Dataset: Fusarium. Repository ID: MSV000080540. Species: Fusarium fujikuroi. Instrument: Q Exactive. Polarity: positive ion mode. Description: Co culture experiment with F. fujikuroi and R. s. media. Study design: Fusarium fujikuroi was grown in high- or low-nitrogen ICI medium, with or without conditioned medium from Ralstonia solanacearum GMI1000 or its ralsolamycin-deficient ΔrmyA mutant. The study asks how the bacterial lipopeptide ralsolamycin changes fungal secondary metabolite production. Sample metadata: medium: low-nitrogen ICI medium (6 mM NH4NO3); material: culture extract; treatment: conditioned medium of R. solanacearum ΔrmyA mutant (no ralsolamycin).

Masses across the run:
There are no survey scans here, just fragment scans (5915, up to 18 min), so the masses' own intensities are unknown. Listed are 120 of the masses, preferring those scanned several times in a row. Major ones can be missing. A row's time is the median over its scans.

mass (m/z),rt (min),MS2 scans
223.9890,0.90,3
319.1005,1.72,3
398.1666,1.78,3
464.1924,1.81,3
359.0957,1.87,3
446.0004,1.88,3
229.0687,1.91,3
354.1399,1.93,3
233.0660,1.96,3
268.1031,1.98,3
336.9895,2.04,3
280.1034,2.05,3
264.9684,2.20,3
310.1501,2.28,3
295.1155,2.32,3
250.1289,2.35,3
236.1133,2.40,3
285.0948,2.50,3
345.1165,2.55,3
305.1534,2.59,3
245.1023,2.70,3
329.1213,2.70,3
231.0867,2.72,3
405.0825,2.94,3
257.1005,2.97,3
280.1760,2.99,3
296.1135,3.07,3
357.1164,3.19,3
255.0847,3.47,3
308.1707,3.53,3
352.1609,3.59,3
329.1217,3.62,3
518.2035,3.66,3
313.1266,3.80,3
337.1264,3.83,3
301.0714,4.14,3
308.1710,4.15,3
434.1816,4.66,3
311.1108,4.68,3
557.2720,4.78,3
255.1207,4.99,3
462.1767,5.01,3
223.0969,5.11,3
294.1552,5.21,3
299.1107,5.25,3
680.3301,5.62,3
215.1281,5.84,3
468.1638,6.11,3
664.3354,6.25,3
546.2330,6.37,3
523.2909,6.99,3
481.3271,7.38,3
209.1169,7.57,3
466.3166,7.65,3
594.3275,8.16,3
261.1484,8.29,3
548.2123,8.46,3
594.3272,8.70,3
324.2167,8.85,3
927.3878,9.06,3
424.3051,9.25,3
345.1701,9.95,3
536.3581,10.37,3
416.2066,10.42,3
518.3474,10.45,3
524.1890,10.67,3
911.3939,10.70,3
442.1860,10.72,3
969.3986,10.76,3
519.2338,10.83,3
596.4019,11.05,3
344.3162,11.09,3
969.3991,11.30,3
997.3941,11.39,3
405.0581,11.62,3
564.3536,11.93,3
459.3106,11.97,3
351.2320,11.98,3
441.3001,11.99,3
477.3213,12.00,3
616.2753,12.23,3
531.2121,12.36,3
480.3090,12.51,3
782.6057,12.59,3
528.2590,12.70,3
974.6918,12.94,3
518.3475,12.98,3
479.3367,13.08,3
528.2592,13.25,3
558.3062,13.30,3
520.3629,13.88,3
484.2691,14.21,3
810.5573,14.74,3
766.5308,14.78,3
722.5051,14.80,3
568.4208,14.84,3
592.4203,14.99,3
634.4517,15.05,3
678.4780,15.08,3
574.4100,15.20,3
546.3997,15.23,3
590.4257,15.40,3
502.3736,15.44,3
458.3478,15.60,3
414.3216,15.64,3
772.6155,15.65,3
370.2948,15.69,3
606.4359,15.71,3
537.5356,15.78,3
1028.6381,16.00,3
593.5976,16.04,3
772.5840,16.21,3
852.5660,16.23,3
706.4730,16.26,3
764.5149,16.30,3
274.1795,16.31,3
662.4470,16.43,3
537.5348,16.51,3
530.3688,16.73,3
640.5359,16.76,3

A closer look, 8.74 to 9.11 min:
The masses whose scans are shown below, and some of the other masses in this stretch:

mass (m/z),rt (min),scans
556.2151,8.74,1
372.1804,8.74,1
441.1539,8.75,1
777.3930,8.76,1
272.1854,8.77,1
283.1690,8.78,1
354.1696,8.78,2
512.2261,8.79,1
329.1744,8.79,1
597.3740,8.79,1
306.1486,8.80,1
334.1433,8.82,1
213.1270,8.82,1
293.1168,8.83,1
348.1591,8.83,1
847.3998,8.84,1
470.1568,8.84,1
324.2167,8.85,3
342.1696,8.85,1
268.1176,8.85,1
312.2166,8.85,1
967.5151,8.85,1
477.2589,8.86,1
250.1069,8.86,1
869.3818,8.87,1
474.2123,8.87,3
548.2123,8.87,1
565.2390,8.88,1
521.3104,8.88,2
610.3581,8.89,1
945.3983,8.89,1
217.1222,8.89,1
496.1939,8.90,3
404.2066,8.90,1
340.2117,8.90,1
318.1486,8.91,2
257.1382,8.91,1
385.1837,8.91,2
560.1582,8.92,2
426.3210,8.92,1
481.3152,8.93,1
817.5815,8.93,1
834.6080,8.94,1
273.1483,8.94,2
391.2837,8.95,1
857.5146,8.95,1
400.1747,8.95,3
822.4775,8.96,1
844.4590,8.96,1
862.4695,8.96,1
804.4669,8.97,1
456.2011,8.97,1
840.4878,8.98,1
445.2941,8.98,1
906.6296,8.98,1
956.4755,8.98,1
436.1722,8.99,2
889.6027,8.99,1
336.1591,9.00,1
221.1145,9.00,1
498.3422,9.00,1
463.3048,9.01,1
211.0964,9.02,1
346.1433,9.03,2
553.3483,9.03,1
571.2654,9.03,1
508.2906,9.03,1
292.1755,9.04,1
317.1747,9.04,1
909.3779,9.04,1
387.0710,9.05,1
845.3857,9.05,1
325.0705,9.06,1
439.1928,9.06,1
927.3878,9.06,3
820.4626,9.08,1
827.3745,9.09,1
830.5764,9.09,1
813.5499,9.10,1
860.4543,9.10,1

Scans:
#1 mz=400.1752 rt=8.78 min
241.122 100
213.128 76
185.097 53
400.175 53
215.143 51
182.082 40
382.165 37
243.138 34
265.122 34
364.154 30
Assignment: Composition C22H26NO6+; not identified further. Confidence 0.99.
Fragment ions:
m/z 182.082 C9H12NO3+
m/z 185.097 C13H13O+
m/z 213.128 C15H17O+
m/z 215.143 C15H19O+
m/z 241.122 C16H17O2+
m/z 243.138 C16H19O2+
m/z 265.122 C18H17O2+
m/z 382.165 C22H24NO5+ loss of H2O
m/z 400.175 C22H26NO6+ (precursor)

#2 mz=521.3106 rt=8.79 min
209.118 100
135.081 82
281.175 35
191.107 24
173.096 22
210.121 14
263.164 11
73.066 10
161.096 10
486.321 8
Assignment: Likely formula C29H44O8 ([M+H]+, ion C29H45O8+). Confidence 0.87. Class: Benzene and substituted derivatives.
Fragment ions:
m/z 73.066 C4H9O+
m/z 135.081 C9H11O+
m/z 161.096 C11H13O+
m/z 173.096 C12H13O+
m/z 191.107 C12H15O2+
m/z 209.118 C12H17O3+
m/z 263.164 C16H23O3+
m/z 281.175 C16H25O4+

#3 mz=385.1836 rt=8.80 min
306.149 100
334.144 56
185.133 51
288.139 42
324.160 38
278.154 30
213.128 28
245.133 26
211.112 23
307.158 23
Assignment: Likely formula C22H25NO5 ([M+H]+, ion C22H26NO5+). What was isolated is the M+1 isotope of that ion. Confidence 0.84.

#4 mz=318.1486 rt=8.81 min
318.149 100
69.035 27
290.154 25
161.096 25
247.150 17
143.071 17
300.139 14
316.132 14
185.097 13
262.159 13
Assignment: Tentative composition C21H20NO2+. Confidence 0.65.
Fragment ions:
m/z 69.035 C4H5O+
m/z 161.096 C11H13O+
m/z 185.097 C13H13O+
m/z 247.150 C19H19+ loss of C2HNO2
m/z 262.159 C19H20N+ loss of C2O2
m/z 290.154 C20H20NO+ loss of CO
m/z 300.139 C21H18NO+ loss of H2O
m/z 318.149 C21H20NO2+ (precursor)

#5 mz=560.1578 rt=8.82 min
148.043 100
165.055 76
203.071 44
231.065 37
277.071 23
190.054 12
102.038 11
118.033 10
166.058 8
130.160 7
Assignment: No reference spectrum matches. No formula scored well. Small ions: 130.160 C8H20N+.

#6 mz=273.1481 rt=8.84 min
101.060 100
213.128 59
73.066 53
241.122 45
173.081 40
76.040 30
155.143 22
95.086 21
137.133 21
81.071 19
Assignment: Likely formula C17H20O3 ([M+H]+, ion C17H21O3+). Confidence 0.75.
Fragment ions:
m/z 73.066 C4H9O+
m/z 81.071 C6H9+
m/z 95.086 C7H11+
m/z 101.060 C5H9O2+
m/z 137.133 C10H17+
m/z 213.128 C15H17O+ loss of C2H4O2
m/z 241.122 C16H17O2+ loss of CH4O

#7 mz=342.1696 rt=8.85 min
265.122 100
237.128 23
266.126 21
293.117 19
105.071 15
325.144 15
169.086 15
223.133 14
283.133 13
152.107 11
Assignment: Composition C20H24NO4+; not identified further. Confidence 0.98.
Fragment ions:
m/z 105.071 C8H9+
m/z 152.107 C9H14NO+
m/z 169.086 C9H13O3+
m/z 223.133 C13H19O3+
m/z 237.128 C17H17O+
m/z 265.122 C18H17O2+ loss of C2H7NO2
m/z 283.133 C18H19O3+ loss of C2H5NO
m/z 293.117 C19H17O3+
m/z 325.144 C20H21O4+ loss of NH3

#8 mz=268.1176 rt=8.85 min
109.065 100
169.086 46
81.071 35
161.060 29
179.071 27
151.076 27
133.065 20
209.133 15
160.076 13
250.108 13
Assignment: Composition C13H18NO5+; not identified further. Confidence 1.00.
Fragment ions:
m/z 81.071 C6H9+
m/z 109.065 C7H9O+
m/z 133.065 C9H9O+
m/z 151.076 C9H11O2+
m/z 160.076 C10H10NO+
m/z 161.060 C10H9O2+
m/z 169.086 C9H13O3+ loss of C4H5NO2
m/z 179.071 C10H11O3+ loss of C3H7NO2
m/z 250.108 C13H16NO4+ loss of H2O

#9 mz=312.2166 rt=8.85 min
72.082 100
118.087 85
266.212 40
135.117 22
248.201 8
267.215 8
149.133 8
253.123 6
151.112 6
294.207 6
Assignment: Likely formula C17H29NO4 ([M+H]+, ion C17H30NO4+). Confidence 0.91. Class: Carboxylic acids and derivatives.
Fragment ions:
m/z 72.082 C4H10N+
m/z 118.087 C5H12NO2+
m/z 135.117 C10H15+
m/z 149.133 C11H17+
m/z 151.112 C10H15O+
m/z 248.201 C16H26NO+ loss of CH2O2 + H2O
m/z 266.212 C16H28NO2+ loss of CH2O2
m/z 294.207 C17H28NO3+ loss of H2O
Candidates for C17H29NO4 [M+H]+, with the chance of each:
CCCCCC1C(=O)CCC1CC(=O)NC(C(=O)O)C(C)C (in silico) (0.19)
none of these (0.81)

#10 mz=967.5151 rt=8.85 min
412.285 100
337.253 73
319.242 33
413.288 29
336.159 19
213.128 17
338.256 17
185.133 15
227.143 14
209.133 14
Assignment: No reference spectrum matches. No formula scored well.

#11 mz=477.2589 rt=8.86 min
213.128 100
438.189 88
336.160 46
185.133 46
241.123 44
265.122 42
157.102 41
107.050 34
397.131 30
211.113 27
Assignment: Likely Lankacidin C, CC(=O)C(=O)NC1C=C(C)C=CC(O)CC=C(C)C=CC(O)CC2OC(=O)C1(C)C(=O)C2C (C25H33NO7, [M+NH4]+). Confidence 0.83.
Fragment ions:
m/z 107.050 C7H7O+
m/z 157.102 C12H13+
m/z 185.133 C14H17+
m/z 211.113 C15H15O+
m/z 213.128 C15H17O+
m/z 241.123 C16H17O2+
Candidates for C25H33NO7 [M+NH4]+, with the chance of each:
Lankacidin C, CC(=O)C(=O)NC1C=C(C)C=CC(O)CC=C(C)C=CC(O)CC2OC(=O)C1(C)C(=O)C2C (0.83)
none of these (0.17)

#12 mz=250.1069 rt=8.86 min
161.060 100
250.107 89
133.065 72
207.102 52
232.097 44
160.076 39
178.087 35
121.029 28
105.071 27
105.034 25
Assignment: Composition C13H16NO4+; not identified further. Confidence 1.00.
Fragment ions:
m/z 105.034 C7H5O+
m/z 105.071 C8H9+
m/z 121.029 C7H5O2+
m/z 133.065 C9H9O+
m/z 160.076 C10H10NO+ loss of C3H6O3
m/z 161.060 C10H9O2+ loss of C3H7NO2
m/z 178.087 C10H12NO2+ loss of C3H4O2
m/z 207.102 C12H15O3+ loss of HNCO
m/z 232.097 C13H14NO3+ loss of H2O
m/z 250.107 C13H16NO4+ (precursor)

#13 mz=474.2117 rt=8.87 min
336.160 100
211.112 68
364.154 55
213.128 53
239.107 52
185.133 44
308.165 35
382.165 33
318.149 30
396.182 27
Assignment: Likely formula C25H31NO8 ([M+H]+, ion C25H32NO8+). Confidence 0.92.
Fragment ions:
m/z 185.133 C14H17+
m/z 211.112 C15H15O+
m/z 213.128 C15H17O+
m/z 239.107 C16H15O2+
m/z 308.165 C20H22NO2+
m/z 336.160 C21H22NO3+
m/z 364.154 C22H22NO4+
m/z 382.165 C22H24NO5+ loss of C3H8O3
m/z 396.182 C23H26NO5+ loss of C2H6O3

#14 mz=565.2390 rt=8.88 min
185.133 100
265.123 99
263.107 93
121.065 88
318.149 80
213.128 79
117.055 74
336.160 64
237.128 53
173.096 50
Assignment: Composition C27H37N2O11+; not identified further. This ion alone may not settle the call. Confidence 0.91.
Fragment ions:
m/z 117.055 C5H9O3+
m/z 121.065 C8H9O+
m/z 173.096 C12H13O+
m/z 185.133 C14H17+
m/z 213.128 C15H17O+
m/z 237.128 C17H17O+
m/z 263.107 C18H15O2+
m/z 265.123 C18H17O2+
m/z 336.160 C21H22NO3+

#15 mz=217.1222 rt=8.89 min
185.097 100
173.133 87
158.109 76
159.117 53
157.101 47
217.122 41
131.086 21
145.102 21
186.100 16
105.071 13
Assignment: Composition C14H17O2+; not identified further. Confidence 1.00.
Fragment ions:
m/z 105.071 C8H9+
m/z 131.086 C10H11+ loss of C4H6O2
m/z 145.102 C11H13+ loss of C3H4O2
m/z 157.101 C12H13+ loss of C2H4O2
m/z 158.109 C12H14+•
m/z 159.117 C12H15+ loss of C2H2O2
m/z 173.133 C13H17+ loss of CO2
m/z 185.097 C13H13O+ loss of CH4O
m/z 217.122 C14H17O2+ (precursor)

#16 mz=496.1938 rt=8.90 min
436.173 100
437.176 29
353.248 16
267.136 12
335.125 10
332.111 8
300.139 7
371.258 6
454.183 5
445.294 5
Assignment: Likely formula C25H31NO8 ([M+Na]+, ion C25H31NNaO8+). Confidence 0.93.
Fragment ions:
m/z 267.136 C16H20NaO2+
m/z 332.111 C15H19NNaO6+
m/z 335.125 C19H20NaO4+
m/z 436.173 C23H27NNaO6+ loss of C2H4O2

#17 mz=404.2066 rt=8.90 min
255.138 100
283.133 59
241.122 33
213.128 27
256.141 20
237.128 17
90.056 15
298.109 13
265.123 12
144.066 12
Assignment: Likely formula C22H29NO6 ([M+H]+, ion C22H30NO6+). Confidence 0.85.
Fragment ions:
m/z 90.056 C3H8NO2+
m/z 144.066 C6H10NO3+
m/z 213.128 C15H17O+
m/z 237.128 C17H17O+
m/z 241.122 C16H17O2+
m/z 255.138 C17H19O2+
m/z 283.133 C18H19O3+

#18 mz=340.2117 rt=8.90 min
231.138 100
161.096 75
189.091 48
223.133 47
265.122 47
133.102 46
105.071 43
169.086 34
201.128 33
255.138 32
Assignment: Likely formula C18H26O5 ([M+NH4]+, ion C18H30NO5+). Confidence 0.91.
Fragment ions:
m/z 105.071 C8H9+
m/z 133.102 C10H13+
m/z 161.096 C11H13O+
m/z 169.086 C9H13O3+
m/z 223.133 C13H19O3+
m/z 231.138 C15H19O2+
m/z 255.138 C17H19O2+

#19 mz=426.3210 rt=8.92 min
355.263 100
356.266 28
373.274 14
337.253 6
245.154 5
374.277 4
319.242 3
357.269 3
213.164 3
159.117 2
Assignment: [M+NH4]+, C24H40O5, OC1CC2C(C(O)CC3CC(O)CCC32C)C2CCC(C(C)CCC(=O)O)C12C, cholic acid [level 2]. Compound class: Lipids and lipid-like molecules > Steroids and steroid derivatives.
Fragment ions:
m/z 213.164 C16H21+
m/z 337.253 C24H33O+
m/z 355.263 C24H35O2+

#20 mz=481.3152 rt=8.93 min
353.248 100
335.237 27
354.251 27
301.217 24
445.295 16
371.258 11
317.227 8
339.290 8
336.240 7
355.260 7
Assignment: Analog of 2b-Hydroxycholate (CC(CCC(=O)O)C1CCC2C3C(O)CC4CC(O)C(O)CC4(C)C3CC(O)C12C); mass difference +56.0262, +C3H4O. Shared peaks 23, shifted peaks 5. That gives C27H44O7 ([M+H]+). The formula is firmer than the structure.
Fragment ions:
m/z 301.217 C20H29O2+
m/z 317.227 C24H29+
m/z 335.237 C24H31O+
m/z 353.248 C24H33O2+
m/z 371.258 C24H35O3+
m/z 445.295 C27H41O5+ loss of 2 H2O

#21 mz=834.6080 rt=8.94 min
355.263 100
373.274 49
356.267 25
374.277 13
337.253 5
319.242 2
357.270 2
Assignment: Appears at about the same time as scan 19, and the two masses fit one molecule, C24H40O5, as [M+NH4]+ there and [2M+NH4]+ here. So this ion is probably C48H84NO10+.
Fragment ions:
m/z 337.253 C24H33O+
m/z 355.263 C24H35O2+
m/z 373.274 C24H37O3+

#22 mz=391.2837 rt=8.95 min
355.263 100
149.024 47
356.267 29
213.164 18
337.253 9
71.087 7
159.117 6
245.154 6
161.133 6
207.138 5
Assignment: Composition C24H39O4+; not identified further. Confidence 1.00. Class: Steroids and steroid derivatives.
Fragment ions:
m/z 71.087 C5H11+
m/z 149.024 C8H5O3+
m/z 159.117 C12H15+
m/z 161.133 C12H17+
m/z 207.138 C13H19O2+
m/z 213.164 C16H21+
m/z 245.154 C16H21O2+
m/z 337.253 C24H33O+ loss of 3 H2O
m/z 355.263 C24H35O2+ loss of 2 H2O

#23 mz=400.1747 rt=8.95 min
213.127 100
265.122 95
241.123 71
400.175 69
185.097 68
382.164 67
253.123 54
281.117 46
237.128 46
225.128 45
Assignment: Likely formula C22H25NO6 ([M+H]+, ion C22H26NO6+). Confidence 0.82.
Fragment ions:
m/z 185.097 C13H13O+
m/z 213.127 C15H17O+
m/z 225.128 C16H17O+
m/z 237.128 C17H17O+
m/z 241.123 C16H17O2+
m/z 253.123 C17H17O2+
m/z 265.122 C18H17O2+
m/z 400.175 C22H26NO6+ (precursor)

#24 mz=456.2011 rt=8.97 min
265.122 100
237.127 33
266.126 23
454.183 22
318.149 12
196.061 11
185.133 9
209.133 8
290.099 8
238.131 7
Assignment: Composition C25H30NO7+; not identified further. Confidence 0.98.
Fragment ions:
m/z 185.133 C14H17+
m/z 196.061 C9H10NO4+
m/z 209.133 C16H17+
m/z 237.127 C17H17O+
m/z 265.122 C18H17O2+
m/z 318.149 C21H20NO2+

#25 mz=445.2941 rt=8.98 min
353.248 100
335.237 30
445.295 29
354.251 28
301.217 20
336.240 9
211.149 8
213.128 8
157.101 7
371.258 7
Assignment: Appears at about the same time as scan 20, and the two masses fit one molecule, C27H44O7, as [M+H]+ there and [M+H-2H2O]+ here. That would make the ion C27H41O5+.
Fragment ions:
m/z 157.101 C12H13+
m/z 211.149 C16H19+
m/z 213.128 C15H17O+
m/z 301.217 C20H29O2+
m/z 335.237 C24H31O+
m/z 353.248 C24H33O2+ loss of C3H8O3
m/z 371.258 C24H35O3+ loss of C3H6O2
m/z 445.295 C27H41O5+ (precursor)

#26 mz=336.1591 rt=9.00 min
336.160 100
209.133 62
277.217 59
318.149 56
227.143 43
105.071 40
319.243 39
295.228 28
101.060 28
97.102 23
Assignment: Composition C21H22NO3+; not identified further. A better scan would help confirm this. Confidence 0.96.
Fragment ions:
m/z 97.102 C7H13+
m/z 101.060 C5H9O2+
m/z 105.071 C8H9+
m/z 209.133 C16H17+
m/z 227.143 C16H19O+
m/z 318.149 C21H20NO2+ loss of H2O
m/z 336.160 C21H22NO3+ (precursor)

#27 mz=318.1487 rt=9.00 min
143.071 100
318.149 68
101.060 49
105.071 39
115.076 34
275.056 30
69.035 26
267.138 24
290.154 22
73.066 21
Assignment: Tentative composition C21H20NO2+. A better scan would help confirm this. Confidence 0.81.
Fragment ions:
m/z 69.035 C4H5O+
m/z 73.066 C4H9O+
m/z 101.060 C5H9O2+
m/z 105.071 C8H9+
m/z 115.076 C6H11O2+
m/z 290.154 C20H20NO+ loss of CO
m/z 318.149 C21H20NO2+ (precursor)

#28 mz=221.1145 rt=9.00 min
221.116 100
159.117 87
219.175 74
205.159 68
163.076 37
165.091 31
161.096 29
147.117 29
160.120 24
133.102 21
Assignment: Tentative composition C11H18NaO3+. The call may need more than this one scan.

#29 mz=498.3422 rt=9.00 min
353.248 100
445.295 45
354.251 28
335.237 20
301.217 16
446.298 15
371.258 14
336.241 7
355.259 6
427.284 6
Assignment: Appears at about the same time as scan 20, and together they fit one molecule, C27H44O7, as [M+H]+ there and [M+NH4]+ here. That would make the ion C27H48NO7+.
Fragment ions:
m/z 335.237 C24H31O+
m/z 353.248 C24H33O2+
m/z 371.258 C24H35O3+
m/z 427.284 C27H39O4+
m/z 445.295 C27H41O5+ loss of 2 H2O + NH3
Candidates for C27H44O7 [M+NH4]+, with the chance of each:
CC(CCC(=O)OCC(O)CO)C1CCC2C3C(=O)CC4CC(O)CCC4(C)C3CC(O)C12C (in silico) (0.20)
none of these (0.80)

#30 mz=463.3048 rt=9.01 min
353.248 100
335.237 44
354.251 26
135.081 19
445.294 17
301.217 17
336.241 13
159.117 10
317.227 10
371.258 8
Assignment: Appears at about the same time as scan 20, and the two masses fit one molecule, C27H44O7, as [M+H]+ there and [M+H-H2O]+ here. The ion is then C27H43O6+.
Fragment ions:
m/z 135.081 C9H11O+
m/z 159.117 C12H15+
m/z 301.217 C20H29O2+
m/z 317.227 C24H29+
m/z 335.237 C24H31O+
m/z 353.248 C24H33O2+
m/z 371.258 C24H35O3+ loss of C3H8O3

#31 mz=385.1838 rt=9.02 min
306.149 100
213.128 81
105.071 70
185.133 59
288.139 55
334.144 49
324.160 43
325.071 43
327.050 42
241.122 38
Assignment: Reads as calcium adduct ion (CaC17H33N2O3S+). Confidence 0.67.

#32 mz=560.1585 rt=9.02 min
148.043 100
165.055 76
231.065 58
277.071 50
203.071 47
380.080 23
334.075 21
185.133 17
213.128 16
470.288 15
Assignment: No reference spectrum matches. Candidate ion formulas, none certain: C27H30NO10S+ 0.63. Assuming C27H30NO10S+: fragment formulas: 380.080 C17H18NO7S+, 334.075 C16H16NO5S+, 277.071 C14H13O6+, 231.065 C13H11O4+, 213.128 C15H17O+, 203.071 C12H11O3+, 185.133 C14H17+, 165.055 C9H9O3+, 148.043 C5H10NO2S+.

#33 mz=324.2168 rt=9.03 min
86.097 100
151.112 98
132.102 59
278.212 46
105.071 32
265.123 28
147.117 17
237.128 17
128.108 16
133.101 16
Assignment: C18H29NO4, [M+H]+: JA-L-Ile or an isomer (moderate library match). CCC=CCC1C(=O)CCC1CC(=O)NC(C(=O)O)C(C)CC.
Fragment ions:
m/z 86.097 C5H12N+
m/z 105.071 C8H9+
m/z 128.108 C7H14NO+
m/z 132.102 C6H14NO2+
m/z 133.101 C10H13+
m/z 147.117 C11H15+
m/z 151.112 C10H15O+
m/z 278.212 C17H28NO2+ loss of CH2O2

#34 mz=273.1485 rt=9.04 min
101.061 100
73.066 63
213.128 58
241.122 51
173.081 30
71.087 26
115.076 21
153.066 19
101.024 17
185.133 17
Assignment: Likely formula C17H20O3 ([M+H]+, ion C17H21O3+). Confidence 0.76.
Fragment ions:
m/z 71.087 C5H11+
m/z 73.066 C4H9O+
m/z 101.024 C4H5O3+
m/z 101.061 C5H9O2+
m/z 115.076 C6H11O2+
m/z 185.133 C14H17+ loss of C3H4O3
m/z 213.128 C15H17O+ loss of C2H4O2
m/z 241.122 C16H17O2+ loss of CH4O

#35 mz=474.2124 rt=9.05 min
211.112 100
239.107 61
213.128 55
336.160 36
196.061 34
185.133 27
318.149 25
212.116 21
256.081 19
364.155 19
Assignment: Likely formula C25H31NO8 ([M+H]+, ion C25H32NO8+). Confidence 0.86.
Fragment ions:
m/z 185.133 C14H17+
m/z 196.061 C9H10NO4+
m/z 211.112 C15H15O+
m/z 213.128 C15H17O+
m/z 239.107 C16H15O2+
m/z 336.160 C21H22NO3+
m/z 364.155 C22H22NO4+

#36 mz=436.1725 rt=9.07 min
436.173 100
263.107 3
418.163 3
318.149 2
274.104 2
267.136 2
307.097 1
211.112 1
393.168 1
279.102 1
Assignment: Tentative composition C23H27NNaO6+. Confidence 0.70.
Fragment ions:
m/z 211.112 C15H15O+
m/z 263.107 C18H15O2+
m/z 267.136 C16H20NaO2+
m/z 279.102 C18H15O3+
m/z 307.097 C19H15O4+
m/z 318.149 C21H20NO2+
m/z 393.168 C22H26NaO5+ loss of HNCO
m/z 418.163 C23H25NNaO5+ loss of H2O
m/z 436.173 C23H27NNaO6+ (precursor)

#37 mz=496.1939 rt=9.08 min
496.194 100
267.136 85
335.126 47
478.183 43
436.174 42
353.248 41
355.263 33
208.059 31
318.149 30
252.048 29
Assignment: Tentative composition C25H31NNaO8+. Confidence 0.80.
Fragment ions:
m/z 208.059 C8H11NNaO4+
m/z 252.048 C9H11NNaO6+
m/z 267.136 C16H20NaO2+
m/z 318.149 C21H20NO2+
m/z 335.126 C19H20NaO4+
m/z 436.174 C23H27NNaO6+ loss of C2H4O2
m/z 478.183 C25H29NNaO7+ loss of H2O
m/z 496.194 C25H31NNaO8+ (precursor)

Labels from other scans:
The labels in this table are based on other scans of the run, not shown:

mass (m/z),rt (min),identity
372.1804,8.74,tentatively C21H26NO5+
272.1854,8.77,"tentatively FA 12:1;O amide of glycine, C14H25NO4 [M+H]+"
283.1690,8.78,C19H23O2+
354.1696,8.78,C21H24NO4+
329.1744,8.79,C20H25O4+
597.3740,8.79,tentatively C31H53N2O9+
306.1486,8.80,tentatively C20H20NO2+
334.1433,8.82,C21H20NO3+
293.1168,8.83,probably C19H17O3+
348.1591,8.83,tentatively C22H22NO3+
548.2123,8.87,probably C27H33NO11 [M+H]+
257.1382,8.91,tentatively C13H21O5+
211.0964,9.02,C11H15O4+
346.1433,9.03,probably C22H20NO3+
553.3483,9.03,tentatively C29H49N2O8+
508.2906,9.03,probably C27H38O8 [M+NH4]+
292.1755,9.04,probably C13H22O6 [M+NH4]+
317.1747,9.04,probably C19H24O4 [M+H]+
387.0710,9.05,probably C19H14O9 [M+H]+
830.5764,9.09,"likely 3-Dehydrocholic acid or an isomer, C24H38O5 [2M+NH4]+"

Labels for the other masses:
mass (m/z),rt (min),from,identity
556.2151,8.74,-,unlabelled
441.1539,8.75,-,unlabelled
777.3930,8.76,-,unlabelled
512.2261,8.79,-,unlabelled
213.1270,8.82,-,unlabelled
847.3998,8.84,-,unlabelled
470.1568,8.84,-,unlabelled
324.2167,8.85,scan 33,"tentatively JA-L-Ile or an isomer, C18H29NO4 [M+H]+"
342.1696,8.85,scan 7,C20H24NO4+
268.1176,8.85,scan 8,C13H18NO5+
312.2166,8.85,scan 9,probably C17H29NO4 [M+H]+
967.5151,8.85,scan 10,unlabelled
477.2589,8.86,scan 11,"likely Lankacidin C, C25H33NO7 [M+NH4]+"
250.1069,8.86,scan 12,C13H16NO4+
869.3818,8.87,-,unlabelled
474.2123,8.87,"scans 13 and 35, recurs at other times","probably C25H31NO8 [M+H]+ (perhaps background, or a peak's tail)"
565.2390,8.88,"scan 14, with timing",probably [M+NH4]+ of the molecule that gives 548.2123 (C27H33NO11)
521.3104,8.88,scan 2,probably C29H44O8 [M+H]+
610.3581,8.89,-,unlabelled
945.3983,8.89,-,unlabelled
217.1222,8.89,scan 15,C14H17O2+
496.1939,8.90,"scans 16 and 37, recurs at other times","probably C25H31NO8 [M+Na]+ (perhaps background, or a peak's tail)"
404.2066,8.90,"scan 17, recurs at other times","probably C22H29NO6 [M+H]+ (perhaps background, or a peak's tail)"
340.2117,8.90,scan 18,probably C18H26O5 [M+NH4]+
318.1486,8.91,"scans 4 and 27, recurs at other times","tentatively C21H20NO2+ (perhaps background, or a peak's tail)"
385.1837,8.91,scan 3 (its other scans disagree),perhaps an isotope peak of C22H26NO5+
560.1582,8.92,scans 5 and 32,unlabelled
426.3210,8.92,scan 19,"putatively cholic acid, C24H40O5 [M+NH4]+"
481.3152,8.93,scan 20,probably C27H44O7 [M+H]+
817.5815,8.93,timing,probably [2M+H]+ of the molecule that gives 426.3210 (putatively cholic acid)
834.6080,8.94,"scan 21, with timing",probably [2M+NH4]+ of the molecule that gives 426.3210 (putatively cholic acid)
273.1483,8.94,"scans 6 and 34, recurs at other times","probably C17H20O3 [M+H]+ (perhaps background, or a peak's tail)"
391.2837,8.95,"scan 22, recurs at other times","C24H39O4+ (perhaps background, or a peak's tail)"
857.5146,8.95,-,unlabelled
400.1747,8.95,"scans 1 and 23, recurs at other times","probably C22H25NO6 [M+H]+ (perhaps background, or a peak's tail)"
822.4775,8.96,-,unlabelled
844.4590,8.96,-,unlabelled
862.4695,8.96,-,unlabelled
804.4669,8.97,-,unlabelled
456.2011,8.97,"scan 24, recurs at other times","C25H30NO7+ (perhaps background, or a peak's tail)"
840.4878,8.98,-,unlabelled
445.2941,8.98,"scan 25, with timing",probably [M+H-2H2O]+ of the molecule that gives 481.3152 (C27H44O7)
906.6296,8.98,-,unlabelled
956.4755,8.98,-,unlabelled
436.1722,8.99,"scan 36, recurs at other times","tentatively C23H27NNaO6+ (perhaps background, or a peak's tail)"
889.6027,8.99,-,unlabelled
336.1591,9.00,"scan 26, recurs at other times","probably C21H22NO3+ (perhaps background, or a peak's tail)"
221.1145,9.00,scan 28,tentatively C11H18NaO3+
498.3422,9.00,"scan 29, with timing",probably [M+NH4]+ of the molecule that gives 481.3152 (C27H44O7)
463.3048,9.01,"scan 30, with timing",probably [M+H-H2O]+ of the molecule that gives 481.3152 (C27H44O7)
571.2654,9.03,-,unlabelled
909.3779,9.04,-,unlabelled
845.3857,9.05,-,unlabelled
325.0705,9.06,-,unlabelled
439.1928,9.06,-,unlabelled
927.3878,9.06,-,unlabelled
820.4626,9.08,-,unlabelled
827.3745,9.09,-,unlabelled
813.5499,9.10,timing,probably [2M+H]+ of the molecule that gives 830.5764 (likely 3-Dehydrocholic acid or an isomer)
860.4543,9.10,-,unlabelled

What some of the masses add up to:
- At 8.87 min, 2 masses probably come from one molecule, C27H33NO11: 548.2123 [M+H]+ and 565.2390 [M+NH4]+.
- At 8.92 min, 3 masses probably come from one molecule, putatively cholic acid (C24H40O5): 426.3210 [M+NH4]+, 817.5815 [2M+H]+ and 834.6080 [2M+NH4]+.
- At 8.93 min, 4 masses probably come from one molecule, C27H44O7: 481.3152 [M+H]+, 498.3422 [M+NH4]+, 463.3048 [M+H-H2O]+ and 445.2941 [M+H-2H2O]+.
- At 9.09 min, 2 masses probably come from one molecule, likely 3-Dehydrocholic acid or an isomer (C24H38O5): 830.5764 [2M+NH4]+ and 813.5499 [2M+H]+.